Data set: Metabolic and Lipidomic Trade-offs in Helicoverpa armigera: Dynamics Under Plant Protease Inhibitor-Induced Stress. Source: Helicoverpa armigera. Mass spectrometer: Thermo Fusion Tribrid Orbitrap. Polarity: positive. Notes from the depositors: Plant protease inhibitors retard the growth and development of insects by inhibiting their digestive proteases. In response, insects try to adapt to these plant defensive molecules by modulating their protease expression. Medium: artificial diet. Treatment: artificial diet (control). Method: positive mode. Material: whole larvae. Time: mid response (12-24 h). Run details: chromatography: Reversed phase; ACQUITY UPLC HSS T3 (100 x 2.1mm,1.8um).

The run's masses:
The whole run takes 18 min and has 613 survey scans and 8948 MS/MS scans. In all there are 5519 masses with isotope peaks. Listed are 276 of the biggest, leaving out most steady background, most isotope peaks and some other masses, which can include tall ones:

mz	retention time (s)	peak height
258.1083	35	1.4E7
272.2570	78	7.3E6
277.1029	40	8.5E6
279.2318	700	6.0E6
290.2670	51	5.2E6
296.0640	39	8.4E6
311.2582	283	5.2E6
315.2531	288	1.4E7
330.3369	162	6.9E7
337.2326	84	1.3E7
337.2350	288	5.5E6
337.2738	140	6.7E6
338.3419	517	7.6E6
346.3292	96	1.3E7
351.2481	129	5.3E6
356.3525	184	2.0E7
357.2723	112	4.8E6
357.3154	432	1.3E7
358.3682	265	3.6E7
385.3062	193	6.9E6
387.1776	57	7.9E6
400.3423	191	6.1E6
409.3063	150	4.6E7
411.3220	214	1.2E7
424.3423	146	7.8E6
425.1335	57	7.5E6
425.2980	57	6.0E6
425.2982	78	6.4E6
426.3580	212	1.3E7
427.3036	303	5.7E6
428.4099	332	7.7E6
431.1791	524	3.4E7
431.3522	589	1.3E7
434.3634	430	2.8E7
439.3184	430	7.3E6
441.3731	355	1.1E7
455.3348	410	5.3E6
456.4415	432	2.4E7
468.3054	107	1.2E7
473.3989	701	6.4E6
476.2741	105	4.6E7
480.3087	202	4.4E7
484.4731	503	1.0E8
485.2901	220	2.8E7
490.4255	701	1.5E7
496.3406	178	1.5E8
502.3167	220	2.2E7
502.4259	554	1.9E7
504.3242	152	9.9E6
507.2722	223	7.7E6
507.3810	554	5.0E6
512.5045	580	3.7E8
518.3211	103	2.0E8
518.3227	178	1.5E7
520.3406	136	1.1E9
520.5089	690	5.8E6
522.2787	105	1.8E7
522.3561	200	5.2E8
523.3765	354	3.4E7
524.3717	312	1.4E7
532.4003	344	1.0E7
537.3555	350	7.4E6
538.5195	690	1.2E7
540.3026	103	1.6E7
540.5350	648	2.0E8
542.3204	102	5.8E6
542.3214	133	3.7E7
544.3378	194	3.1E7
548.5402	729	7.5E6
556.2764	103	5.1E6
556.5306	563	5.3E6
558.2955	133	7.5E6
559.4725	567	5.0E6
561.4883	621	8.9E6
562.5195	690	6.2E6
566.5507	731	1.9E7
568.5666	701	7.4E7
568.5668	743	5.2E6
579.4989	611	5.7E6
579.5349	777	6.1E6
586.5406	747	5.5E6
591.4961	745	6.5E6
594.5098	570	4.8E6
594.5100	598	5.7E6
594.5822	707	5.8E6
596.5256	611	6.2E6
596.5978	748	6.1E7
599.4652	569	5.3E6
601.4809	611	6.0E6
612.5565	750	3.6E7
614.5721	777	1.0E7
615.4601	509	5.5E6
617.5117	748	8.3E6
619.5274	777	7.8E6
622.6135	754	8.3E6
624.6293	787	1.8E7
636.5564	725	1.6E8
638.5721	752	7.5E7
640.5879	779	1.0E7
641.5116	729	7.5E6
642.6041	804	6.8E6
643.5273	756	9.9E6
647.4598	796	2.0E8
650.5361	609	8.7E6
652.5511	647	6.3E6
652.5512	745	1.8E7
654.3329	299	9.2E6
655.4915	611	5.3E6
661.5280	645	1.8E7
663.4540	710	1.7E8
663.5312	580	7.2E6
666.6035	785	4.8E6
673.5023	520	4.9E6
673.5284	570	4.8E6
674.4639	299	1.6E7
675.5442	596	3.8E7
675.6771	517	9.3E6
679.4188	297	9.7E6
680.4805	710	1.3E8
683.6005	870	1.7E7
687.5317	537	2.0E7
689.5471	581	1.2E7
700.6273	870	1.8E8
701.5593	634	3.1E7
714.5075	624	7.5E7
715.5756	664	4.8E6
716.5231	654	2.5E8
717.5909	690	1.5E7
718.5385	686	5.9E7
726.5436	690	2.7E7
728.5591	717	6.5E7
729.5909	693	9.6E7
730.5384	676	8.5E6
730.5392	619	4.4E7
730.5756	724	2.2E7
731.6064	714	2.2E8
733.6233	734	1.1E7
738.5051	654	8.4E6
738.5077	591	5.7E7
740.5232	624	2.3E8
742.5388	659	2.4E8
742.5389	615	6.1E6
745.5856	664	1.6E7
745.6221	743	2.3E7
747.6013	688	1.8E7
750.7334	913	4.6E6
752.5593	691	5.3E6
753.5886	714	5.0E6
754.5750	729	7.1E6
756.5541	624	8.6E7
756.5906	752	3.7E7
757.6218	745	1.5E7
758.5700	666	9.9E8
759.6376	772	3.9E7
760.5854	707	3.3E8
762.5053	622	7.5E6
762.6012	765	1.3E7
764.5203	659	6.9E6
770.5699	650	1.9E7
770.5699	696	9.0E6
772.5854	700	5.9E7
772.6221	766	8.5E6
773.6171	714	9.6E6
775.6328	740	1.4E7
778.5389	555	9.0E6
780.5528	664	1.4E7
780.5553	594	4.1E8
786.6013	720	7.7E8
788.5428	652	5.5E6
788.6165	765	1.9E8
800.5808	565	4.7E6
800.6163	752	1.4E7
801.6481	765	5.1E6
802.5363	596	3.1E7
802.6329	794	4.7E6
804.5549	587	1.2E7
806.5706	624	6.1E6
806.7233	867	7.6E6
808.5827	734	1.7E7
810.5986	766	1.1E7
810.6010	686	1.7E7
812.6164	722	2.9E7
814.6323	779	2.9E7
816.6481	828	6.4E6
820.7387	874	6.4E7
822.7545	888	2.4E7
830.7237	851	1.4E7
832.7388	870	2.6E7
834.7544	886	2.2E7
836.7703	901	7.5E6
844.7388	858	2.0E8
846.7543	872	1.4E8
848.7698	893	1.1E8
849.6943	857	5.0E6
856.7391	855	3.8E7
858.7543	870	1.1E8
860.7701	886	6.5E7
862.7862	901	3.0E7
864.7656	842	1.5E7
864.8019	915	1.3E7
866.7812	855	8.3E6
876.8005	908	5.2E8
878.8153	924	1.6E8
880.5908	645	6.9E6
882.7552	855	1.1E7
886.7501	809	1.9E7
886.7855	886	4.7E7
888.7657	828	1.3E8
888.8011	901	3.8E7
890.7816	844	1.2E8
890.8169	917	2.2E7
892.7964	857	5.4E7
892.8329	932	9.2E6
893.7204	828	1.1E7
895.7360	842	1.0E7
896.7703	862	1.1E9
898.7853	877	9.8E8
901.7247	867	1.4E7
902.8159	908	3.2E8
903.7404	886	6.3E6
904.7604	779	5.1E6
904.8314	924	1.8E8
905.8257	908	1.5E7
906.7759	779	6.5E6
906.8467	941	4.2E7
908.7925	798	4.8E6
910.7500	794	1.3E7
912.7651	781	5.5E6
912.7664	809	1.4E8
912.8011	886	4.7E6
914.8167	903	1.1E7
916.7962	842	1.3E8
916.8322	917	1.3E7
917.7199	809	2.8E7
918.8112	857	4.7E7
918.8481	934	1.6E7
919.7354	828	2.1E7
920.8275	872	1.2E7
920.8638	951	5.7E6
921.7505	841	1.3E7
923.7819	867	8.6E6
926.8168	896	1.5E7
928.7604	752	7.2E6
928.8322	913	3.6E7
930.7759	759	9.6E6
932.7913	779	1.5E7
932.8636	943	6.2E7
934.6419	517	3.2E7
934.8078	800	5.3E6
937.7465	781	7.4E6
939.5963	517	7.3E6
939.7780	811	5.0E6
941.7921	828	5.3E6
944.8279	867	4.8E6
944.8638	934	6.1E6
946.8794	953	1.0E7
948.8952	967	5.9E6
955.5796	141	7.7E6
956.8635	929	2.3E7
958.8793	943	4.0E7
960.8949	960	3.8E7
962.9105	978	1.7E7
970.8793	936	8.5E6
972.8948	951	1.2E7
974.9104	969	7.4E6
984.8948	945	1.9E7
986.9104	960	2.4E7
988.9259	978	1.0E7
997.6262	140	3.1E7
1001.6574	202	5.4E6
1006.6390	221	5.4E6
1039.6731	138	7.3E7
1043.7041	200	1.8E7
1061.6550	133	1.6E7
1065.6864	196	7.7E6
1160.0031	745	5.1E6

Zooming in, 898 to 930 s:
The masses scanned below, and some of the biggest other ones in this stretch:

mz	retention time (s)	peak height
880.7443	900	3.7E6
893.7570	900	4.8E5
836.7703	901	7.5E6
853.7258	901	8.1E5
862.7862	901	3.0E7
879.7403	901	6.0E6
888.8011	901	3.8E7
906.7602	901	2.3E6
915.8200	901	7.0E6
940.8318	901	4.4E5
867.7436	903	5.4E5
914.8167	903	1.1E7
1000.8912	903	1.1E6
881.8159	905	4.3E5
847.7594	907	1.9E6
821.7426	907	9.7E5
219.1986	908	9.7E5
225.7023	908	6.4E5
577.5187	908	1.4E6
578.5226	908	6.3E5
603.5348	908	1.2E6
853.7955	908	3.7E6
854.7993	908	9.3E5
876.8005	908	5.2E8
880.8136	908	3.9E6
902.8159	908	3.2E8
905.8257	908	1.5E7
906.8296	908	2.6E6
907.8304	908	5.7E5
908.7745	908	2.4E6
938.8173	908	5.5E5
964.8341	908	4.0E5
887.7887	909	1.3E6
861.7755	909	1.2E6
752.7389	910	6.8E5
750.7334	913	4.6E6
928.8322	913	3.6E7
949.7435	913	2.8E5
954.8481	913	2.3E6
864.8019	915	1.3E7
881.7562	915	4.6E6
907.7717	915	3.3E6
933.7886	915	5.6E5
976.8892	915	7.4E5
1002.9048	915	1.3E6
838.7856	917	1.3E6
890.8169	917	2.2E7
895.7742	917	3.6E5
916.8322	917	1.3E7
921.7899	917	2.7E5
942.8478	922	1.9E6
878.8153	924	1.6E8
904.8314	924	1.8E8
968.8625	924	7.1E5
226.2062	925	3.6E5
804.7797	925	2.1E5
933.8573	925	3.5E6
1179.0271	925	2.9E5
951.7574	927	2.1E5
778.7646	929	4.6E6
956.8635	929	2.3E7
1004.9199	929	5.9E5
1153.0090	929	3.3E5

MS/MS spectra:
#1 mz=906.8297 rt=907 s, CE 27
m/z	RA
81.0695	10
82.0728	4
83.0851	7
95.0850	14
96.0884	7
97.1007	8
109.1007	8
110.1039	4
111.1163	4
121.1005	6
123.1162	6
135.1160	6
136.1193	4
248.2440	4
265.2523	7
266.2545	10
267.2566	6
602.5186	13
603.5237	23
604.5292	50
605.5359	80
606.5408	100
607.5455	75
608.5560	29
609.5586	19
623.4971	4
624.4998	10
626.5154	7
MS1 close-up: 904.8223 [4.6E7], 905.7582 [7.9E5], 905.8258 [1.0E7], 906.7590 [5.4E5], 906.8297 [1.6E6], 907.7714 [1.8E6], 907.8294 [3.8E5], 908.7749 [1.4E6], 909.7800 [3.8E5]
Fragments with one fitting formula: 135.1160 C10H15+, 123.1162 C9H15+, 121.1005 C9H13+, 109.1007 C8H13+, 97.1007 C7H13+, 95.0850 C7H11+, 83.0851 C6H11+, 81.0695 C6H9+. No formula scored well. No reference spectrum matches.

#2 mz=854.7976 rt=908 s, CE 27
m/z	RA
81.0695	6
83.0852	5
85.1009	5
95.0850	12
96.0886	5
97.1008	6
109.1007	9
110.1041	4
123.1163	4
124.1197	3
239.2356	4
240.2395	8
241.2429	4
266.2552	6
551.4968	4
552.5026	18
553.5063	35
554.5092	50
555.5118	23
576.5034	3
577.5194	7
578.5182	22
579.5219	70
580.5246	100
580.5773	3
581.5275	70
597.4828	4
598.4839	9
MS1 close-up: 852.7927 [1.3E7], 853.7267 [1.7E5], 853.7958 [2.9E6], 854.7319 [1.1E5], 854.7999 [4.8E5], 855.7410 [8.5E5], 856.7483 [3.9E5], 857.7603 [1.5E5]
Fragments with one fitting formula: 109.1007 C8H13+, 97.1008 C7H13+, 95.0850 C7H11+, 85.1009 C6H13+, 83.0852 C6H11+, 81.0695 C6H9+. No formula scored well. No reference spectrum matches.

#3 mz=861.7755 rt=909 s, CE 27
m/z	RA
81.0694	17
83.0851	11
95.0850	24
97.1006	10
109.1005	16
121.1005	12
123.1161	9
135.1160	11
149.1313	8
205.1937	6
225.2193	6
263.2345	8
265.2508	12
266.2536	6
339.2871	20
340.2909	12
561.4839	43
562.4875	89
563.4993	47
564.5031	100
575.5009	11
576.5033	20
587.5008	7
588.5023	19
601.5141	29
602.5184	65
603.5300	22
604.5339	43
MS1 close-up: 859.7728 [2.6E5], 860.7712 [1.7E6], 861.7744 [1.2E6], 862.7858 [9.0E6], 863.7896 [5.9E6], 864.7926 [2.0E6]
The ion is C54H102NO6+. The selected precursor is its M+1 isotope peak.

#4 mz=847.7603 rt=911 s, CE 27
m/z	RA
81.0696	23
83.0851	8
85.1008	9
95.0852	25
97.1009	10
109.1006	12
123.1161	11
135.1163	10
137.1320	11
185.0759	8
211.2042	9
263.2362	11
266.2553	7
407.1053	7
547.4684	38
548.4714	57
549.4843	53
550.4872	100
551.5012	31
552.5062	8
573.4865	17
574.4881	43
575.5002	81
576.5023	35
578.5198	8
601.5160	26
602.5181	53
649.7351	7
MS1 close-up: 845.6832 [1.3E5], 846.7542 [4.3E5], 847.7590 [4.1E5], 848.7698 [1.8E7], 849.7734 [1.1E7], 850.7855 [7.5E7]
The ion is C53H100NO6+. Estimated probability 0.91. Likely class: Glycerolipids. The selected precursor is its M+1 isotope peak.

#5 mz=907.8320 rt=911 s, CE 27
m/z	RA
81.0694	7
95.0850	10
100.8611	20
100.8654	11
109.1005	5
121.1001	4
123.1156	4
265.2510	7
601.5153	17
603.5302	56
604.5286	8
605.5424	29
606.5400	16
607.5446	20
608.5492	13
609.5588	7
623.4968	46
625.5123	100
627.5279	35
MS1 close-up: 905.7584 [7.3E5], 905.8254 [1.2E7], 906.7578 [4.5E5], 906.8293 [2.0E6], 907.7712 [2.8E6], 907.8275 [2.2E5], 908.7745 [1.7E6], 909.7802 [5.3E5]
Fragments with one fitting formula: 95.0850 C7H11+, 81.0694 C6H9+. No formula scored well. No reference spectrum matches. The spectrum may be mixed.

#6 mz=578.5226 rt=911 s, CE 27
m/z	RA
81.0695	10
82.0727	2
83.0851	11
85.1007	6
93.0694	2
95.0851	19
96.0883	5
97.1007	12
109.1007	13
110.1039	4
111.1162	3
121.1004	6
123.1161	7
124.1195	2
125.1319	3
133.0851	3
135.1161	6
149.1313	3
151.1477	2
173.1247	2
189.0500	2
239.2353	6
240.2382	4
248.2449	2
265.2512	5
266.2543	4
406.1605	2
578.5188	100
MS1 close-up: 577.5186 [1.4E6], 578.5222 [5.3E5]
Fragments with one fitting formula: 151.1477 C11H19+, 149.1313 C11H17+, 135.1161 C10H15+, 133.0851 C6H13O3+, 125.1319 C9H17+, 123.1161 C9H15+, 121.1004 C9H13+, 111.1162 C8H15+, 109.1007 C8H13+, 97.1007 C7H13+, 95.0851 C7H11+, 93.0694 C7H9+, 85.1007 C6H13+, 83.0851 C6H11+, 81.0695 C6H9+. No formula scored well. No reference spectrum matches.

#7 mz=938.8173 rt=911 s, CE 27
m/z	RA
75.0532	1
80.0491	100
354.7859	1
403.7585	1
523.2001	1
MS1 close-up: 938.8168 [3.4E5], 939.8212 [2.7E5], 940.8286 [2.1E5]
Tentative composition C60H108NO6+. Estimated probability 0.84.

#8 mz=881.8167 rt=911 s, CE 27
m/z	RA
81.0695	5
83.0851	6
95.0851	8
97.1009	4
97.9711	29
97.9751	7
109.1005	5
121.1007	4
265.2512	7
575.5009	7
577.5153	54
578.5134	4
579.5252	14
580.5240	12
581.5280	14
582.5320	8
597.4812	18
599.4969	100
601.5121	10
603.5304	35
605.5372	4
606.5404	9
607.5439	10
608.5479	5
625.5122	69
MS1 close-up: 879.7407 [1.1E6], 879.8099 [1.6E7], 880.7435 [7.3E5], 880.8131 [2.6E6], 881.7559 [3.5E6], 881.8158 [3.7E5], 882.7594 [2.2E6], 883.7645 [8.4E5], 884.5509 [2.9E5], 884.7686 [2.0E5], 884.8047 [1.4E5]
Fragments with one fitting formula: 109.1005 C8H13+, 95.0851 C7H11+, 83.0851 C6H11+, 81.0695 C6H9+. No formula scored well. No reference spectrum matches. The spectrum may be mixed.

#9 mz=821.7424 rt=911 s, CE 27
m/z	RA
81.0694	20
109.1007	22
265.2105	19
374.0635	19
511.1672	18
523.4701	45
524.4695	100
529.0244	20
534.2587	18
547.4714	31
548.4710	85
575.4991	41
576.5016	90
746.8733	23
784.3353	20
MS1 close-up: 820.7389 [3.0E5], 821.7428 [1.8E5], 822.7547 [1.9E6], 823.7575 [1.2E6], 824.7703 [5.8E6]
Tentative composition C51H98NO6+. The selected precursor is its M+1 isotope peak.

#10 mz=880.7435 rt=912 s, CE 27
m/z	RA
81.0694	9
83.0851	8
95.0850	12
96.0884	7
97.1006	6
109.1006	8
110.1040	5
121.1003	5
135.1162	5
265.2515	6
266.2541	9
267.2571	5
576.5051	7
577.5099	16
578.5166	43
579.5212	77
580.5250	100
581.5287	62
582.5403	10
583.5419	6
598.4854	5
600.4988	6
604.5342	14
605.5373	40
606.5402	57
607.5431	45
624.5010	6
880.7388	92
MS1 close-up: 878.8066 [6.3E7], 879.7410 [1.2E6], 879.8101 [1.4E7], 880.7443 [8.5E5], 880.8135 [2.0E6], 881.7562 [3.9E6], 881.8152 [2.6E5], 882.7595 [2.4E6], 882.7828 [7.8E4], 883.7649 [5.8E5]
Fragments with one fitting formula: 109.1006 C8H13+, 97.1006 C7H13+, 95.0850 C7H11+, 83.0851 C6H11+, 81.0694 C6H9+. No formula scored well. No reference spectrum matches. The spectrum may be mixed.

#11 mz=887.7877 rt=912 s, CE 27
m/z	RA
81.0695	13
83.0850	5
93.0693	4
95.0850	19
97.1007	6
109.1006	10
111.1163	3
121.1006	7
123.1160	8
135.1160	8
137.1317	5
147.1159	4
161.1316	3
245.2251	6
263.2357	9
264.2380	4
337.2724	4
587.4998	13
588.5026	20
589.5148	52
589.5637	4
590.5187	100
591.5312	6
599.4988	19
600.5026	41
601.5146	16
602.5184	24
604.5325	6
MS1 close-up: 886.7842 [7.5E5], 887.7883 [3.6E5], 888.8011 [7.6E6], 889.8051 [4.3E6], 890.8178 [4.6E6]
The ion is C56H104NO6+. The selected precursor is its M+1 isotope peak.

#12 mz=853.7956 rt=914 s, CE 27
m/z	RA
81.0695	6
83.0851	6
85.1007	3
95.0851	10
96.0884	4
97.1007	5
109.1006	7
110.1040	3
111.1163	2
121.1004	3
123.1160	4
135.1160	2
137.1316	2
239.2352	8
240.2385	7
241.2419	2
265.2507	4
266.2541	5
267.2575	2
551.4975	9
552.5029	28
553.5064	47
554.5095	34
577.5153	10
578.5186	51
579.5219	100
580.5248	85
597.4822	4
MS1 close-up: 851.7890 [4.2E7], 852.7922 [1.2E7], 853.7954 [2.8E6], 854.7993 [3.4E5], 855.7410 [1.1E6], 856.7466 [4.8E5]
The ion is C52H105N2O6+. Another ion of the same compound would help confirm this.

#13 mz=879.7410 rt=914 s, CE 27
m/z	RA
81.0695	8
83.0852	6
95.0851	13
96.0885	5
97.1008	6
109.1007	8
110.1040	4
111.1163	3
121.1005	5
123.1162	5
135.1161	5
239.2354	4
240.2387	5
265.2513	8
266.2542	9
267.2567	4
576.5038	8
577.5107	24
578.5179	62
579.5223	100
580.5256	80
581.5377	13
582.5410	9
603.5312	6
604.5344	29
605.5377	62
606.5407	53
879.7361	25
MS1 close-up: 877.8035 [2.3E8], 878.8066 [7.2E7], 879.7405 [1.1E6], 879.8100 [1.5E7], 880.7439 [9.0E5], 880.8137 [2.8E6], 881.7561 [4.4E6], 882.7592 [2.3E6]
Fragments with one fitting formula: 135.1161 C10H15+, 121.1005 C9H13+, 109.1007 C8H13+, 97.1008 C7H13+, 95.0851 C7H11+, 83.0852 C6H11+, 81.0695 C6H9+. No formula scored well. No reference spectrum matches. The spectrum may be mixed.

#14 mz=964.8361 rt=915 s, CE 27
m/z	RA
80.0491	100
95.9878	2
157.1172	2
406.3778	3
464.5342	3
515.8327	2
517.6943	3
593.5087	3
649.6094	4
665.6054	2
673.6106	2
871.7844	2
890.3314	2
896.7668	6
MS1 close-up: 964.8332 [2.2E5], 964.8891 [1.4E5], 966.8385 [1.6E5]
Tentative composition C62H110NO6+. A better scan would help confirm this. Estimated probability 0.73.
Assigned peaks: 896.7668 C57H102NO6+ (loss of C5H8)

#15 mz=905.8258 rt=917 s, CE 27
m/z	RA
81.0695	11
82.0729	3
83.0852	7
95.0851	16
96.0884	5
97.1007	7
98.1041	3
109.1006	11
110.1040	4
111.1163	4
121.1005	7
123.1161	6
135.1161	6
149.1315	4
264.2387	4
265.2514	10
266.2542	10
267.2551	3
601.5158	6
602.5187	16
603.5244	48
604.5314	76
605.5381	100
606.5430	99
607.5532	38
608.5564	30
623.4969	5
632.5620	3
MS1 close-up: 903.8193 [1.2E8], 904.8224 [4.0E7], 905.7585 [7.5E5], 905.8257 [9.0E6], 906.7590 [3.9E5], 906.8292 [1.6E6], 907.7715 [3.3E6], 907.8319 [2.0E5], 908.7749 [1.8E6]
The ion is C56H109N2O6+. Another ion of the same compound would help confirm this.

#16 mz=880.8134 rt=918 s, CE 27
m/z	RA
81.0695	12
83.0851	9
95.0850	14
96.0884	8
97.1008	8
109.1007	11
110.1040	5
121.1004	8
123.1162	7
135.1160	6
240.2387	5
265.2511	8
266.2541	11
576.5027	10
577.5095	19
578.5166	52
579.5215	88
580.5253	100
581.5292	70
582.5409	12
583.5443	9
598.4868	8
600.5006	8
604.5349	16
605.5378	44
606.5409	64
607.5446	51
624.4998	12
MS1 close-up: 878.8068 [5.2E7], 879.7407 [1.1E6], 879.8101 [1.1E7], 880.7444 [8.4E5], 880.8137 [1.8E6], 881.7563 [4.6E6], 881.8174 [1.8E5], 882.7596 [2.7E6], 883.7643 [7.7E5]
Fragments with one fitting formula: 135.1160 C10H15+, 123.1162 C9H15+, 121.1004 C9H13+, 109.1007 C8H13+, 97.1008 C7H13+, 95.0850 C7H11+, 83.0851 C6H11+, 81.0695 C6H9+. No formula scored well. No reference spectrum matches.

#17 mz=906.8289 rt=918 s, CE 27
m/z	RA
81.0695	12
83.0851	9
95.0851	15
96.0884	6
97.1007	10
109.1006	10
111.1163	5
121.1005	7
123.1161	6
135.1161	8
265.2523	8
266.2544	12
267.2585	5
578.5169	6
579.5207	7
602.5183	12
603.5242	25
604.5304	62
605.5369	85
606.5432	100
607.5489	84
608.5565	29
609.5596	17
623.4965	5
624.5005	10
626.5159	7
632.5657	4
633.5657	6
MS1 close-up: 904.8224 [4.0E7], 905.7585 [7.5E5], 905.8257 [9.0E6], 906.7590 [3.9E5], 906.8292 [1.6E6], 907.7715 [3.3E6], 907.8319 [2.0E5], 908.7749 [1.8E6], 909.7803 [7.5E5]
Tentative composition C57H110NO6+. The selected precursor is its M+2 isotope peak. Estimated probability 0.71.

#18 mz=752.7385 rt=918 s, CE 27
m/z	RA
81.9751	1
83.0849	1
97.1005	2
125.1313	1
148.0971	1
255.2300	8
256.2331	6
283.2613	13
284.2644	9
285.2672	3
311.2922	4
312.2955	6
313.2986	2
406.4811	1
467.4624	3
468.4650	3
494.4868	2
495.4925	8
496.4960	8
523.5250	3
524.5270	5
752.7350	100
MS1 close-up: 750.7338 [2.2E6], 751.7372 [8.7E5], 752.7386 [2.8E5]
Fragments with one fitting formula: 125.1313 C9H17+, 97.1005 C7H13+, 83.0849 C6H11+. No formula scored well. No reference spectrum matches.

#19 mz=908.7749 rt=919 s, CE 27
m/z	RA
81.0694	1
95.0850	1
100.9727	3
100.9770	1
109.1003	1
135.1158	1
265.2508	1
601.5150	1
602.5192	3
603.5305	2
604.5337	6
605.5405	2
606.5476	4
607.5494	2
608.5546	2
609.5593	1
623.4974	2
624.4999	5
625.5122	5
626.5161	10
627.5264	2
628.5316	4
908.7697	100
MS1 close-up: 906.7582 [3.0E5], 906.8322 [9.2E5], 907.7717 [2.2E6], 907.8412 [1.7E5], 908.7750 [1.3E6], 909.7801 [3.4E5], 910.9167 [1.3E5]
Tentative composition C57H104NaO6+. The selected precursor is its M+1 isotope peak.

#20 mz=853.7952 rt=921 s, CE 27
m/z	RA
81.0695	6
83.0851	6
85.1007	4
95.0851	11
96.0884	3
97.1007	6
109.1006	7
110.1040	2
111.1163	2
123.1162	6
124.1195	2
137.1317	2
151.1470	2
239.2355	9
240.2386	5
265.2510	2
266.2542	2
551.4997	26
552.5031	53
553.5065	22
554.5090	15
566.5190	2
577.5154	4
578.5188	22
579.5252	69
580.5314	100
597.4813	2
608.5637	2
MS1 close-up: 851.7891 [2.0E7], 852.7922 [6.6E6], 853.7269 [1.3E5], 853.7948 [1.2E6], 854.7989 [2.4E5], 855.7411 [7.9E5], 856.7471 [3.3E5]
The ion is C52H105N2O6+. Another ion of the same compound would help confirm this.

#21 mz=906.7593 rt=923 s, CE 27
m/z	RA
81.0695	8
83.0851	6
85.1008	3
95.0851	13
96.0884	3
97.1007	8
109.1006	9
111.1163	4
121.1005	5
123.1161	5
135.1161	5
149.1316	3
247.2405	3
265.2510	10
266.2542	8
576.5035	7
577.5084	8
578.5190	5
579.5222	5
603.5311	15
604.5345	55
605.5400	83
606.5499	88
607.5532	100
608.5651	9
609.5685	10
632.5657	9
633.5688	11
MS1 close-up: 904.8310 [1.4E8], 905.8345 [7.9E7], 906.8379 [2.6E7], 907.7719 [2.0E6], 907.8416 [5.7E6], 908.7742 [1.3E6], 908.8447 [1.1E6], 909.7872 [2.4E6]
Fragments with one fitting formula: 135.1161 C10H15+, 123.1161 C9H15+, 121.1005 C9H13+, 109.1006 C8H13+, 97.1007 C7H13+, 95.0851 C7H11+, 83.0851 C6H11+, 81.0695 C6H9+. No formula scored well. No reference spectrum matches. The spectrum may be mixed.

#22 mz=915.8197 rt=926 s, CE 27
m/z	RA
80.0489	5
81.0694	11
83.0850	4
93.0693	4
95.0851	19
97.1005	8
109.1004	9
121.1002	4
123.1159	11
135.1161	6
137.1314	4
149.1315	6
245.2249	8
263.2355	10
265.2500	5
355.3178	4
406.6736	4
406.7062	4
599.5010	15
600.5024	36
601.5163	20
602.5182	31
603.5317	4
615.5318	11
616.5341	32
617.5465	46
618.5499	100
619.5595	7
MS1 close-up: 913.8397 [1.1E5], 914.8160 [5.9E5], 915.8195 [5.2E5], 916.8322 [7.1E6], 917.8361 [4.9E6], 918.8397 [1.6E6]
The ion is C58H108NO6+. The selected precursor is its M+1 isotope peak.

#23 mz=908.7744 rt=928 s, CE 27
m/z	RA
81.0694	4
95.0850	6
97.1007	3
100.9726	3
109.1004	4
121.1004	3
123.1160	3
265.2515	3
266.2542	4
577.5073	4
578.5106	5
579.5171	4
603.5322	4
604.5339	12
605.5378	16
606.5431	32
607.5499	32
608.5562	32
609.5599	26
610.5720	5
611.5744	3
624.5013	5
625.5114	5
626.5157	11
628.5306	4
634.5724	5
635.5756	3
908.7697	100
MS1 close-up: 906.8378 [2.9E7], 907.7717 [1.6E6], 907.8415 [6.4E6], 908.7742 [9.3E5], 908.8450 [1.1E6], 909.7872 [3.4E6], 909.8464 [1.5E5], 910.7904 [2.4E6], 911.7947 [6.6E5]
Tentative composition C57H104NaO6+. The selected precursor is its M+1 isotope peak. The spectrum may be mixed.

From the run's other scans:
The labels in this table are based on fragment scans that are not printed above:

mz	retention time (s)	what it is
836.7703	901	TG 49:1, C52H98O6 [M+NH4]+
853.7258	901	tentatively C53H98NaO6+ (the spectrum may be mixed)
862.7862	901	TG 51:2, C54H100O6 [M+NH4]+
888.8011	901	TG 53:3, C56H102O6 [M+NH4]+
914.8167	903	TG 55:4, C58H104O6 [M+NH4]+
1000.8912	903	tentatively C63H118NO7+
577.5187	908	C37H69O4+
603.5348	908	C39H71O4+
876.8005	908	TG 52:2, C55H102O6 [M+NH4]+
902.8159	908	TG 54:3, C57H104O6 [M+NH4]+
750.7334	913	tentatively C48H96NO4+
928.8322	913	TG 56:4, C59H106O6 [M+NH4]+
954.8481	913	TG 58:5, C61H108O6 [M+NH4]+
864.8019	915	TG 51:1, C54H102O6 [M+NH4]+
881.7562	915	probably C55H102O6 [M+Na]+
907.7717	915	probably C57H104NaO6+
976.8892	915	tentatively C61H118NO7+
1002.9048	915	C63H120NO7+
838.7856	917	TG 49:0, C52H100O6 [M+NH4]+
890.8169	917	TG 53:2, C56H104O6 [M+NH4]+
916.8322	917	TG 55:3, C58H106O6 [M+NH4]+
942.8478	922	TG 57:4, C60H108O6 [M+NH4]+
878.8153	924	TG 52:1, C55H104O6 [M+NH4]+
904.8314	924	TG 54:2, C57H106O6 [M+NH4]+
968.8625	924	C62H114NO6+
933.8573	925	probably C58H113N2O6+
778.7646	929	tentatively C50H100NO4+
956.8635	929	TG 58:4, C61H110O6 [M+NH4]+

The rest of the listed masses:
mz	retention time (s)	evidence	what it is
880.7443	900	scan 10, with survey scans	probably an isotope peak of 879.7403
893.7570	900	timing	probably [M+Na]+ of the molecule that gives 888.8011 (TG 53:3)
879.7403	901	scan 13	unknown
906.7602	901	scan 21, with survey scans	probably an isotope peak of 905.7556
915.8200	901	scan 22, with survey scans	probably an isotope peak of 914.8167
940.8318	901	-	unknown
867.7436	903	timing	probably [M+Na]+ of the molecule that gives 862.7862 (TG 51:2)
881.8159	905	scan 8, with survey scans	probably an isotope peak of 879.8101
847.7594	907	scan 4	perhaps an isotope peak of C53H100NO6+
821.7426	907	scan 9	perhaps an isotope peak of C51H98NO6+
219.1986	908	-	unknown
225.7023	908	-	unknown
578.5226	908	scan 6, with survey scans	probably an isotope peak of 577.5187
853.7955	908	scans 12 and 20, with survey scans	probably an isotope peak of 850.7857, and not the ion that its scan alone suggests
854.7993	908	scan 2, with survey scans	probably an isotope peak of 850.7857
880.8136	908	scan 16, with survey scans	probably an isotope peak of 879.8101
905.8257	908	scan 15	probably C56H109N2O6+
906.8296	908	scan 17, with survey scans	probably an isotope peak of 905.8257
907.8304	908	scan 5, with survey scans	probably an isotope peak of 905.8257
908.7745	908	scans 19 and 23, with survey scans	probably an isotope peak of 907.7717
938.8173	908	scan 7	tentatively C60H108NO6+
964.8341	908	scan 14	tentatively C62H110NO6+
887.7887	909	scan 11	perhaps an isotope peak of C56H104NO6+
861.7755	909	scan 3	perhaps an isotope peak of C54H102NO6+
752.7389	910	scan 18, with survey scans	probably an isotope peak of 750.7334
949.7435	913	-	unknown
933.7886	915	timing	probably [M+Na]+ of the molecule that gives 928.8322 (TG 56:4)
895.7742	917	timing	probably [M+Na]+ of the molecule that gives 890.8169 (TG 53:2)
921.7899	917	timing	probably [M+Na]+ of the molecule that gives 916.8322 (TG 55:3)
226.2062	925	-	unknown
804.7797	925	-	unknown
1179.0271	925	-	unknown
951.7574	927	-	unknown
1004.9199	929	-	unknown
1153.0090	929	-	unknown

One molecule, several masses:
- At 901 s, 2 masses probably come from one molecule, TG 53:3 (C56H102O6): 888.8011 [M+NH4]+ and 893.7570 [M+Na]+.
- At 901 s, 2 masses probably come from one molecule, TG 51:2 (C54H100O6): 862.7862 [M+NH4]+ and 867.7436 [M+Na]+.
- At 913 s, 2 masses probably come from one molecule, TG 56:4 (C59H106O6): 928.8322 [M+NH4]+ and 933.7886 [M+Na]+.
- At 917 s, 2 masses probably come from one molecule, TG 53:2 (C56H104O6): 890.8169 [M+NH4]+ and 895.7742 [M+Na]+.
- At 917 s, 2 masses probably come from one molecule, TG 55:3 (C58H106O6): 916.8322 [M+NH4]+ and 921.7899 [M+Na]+.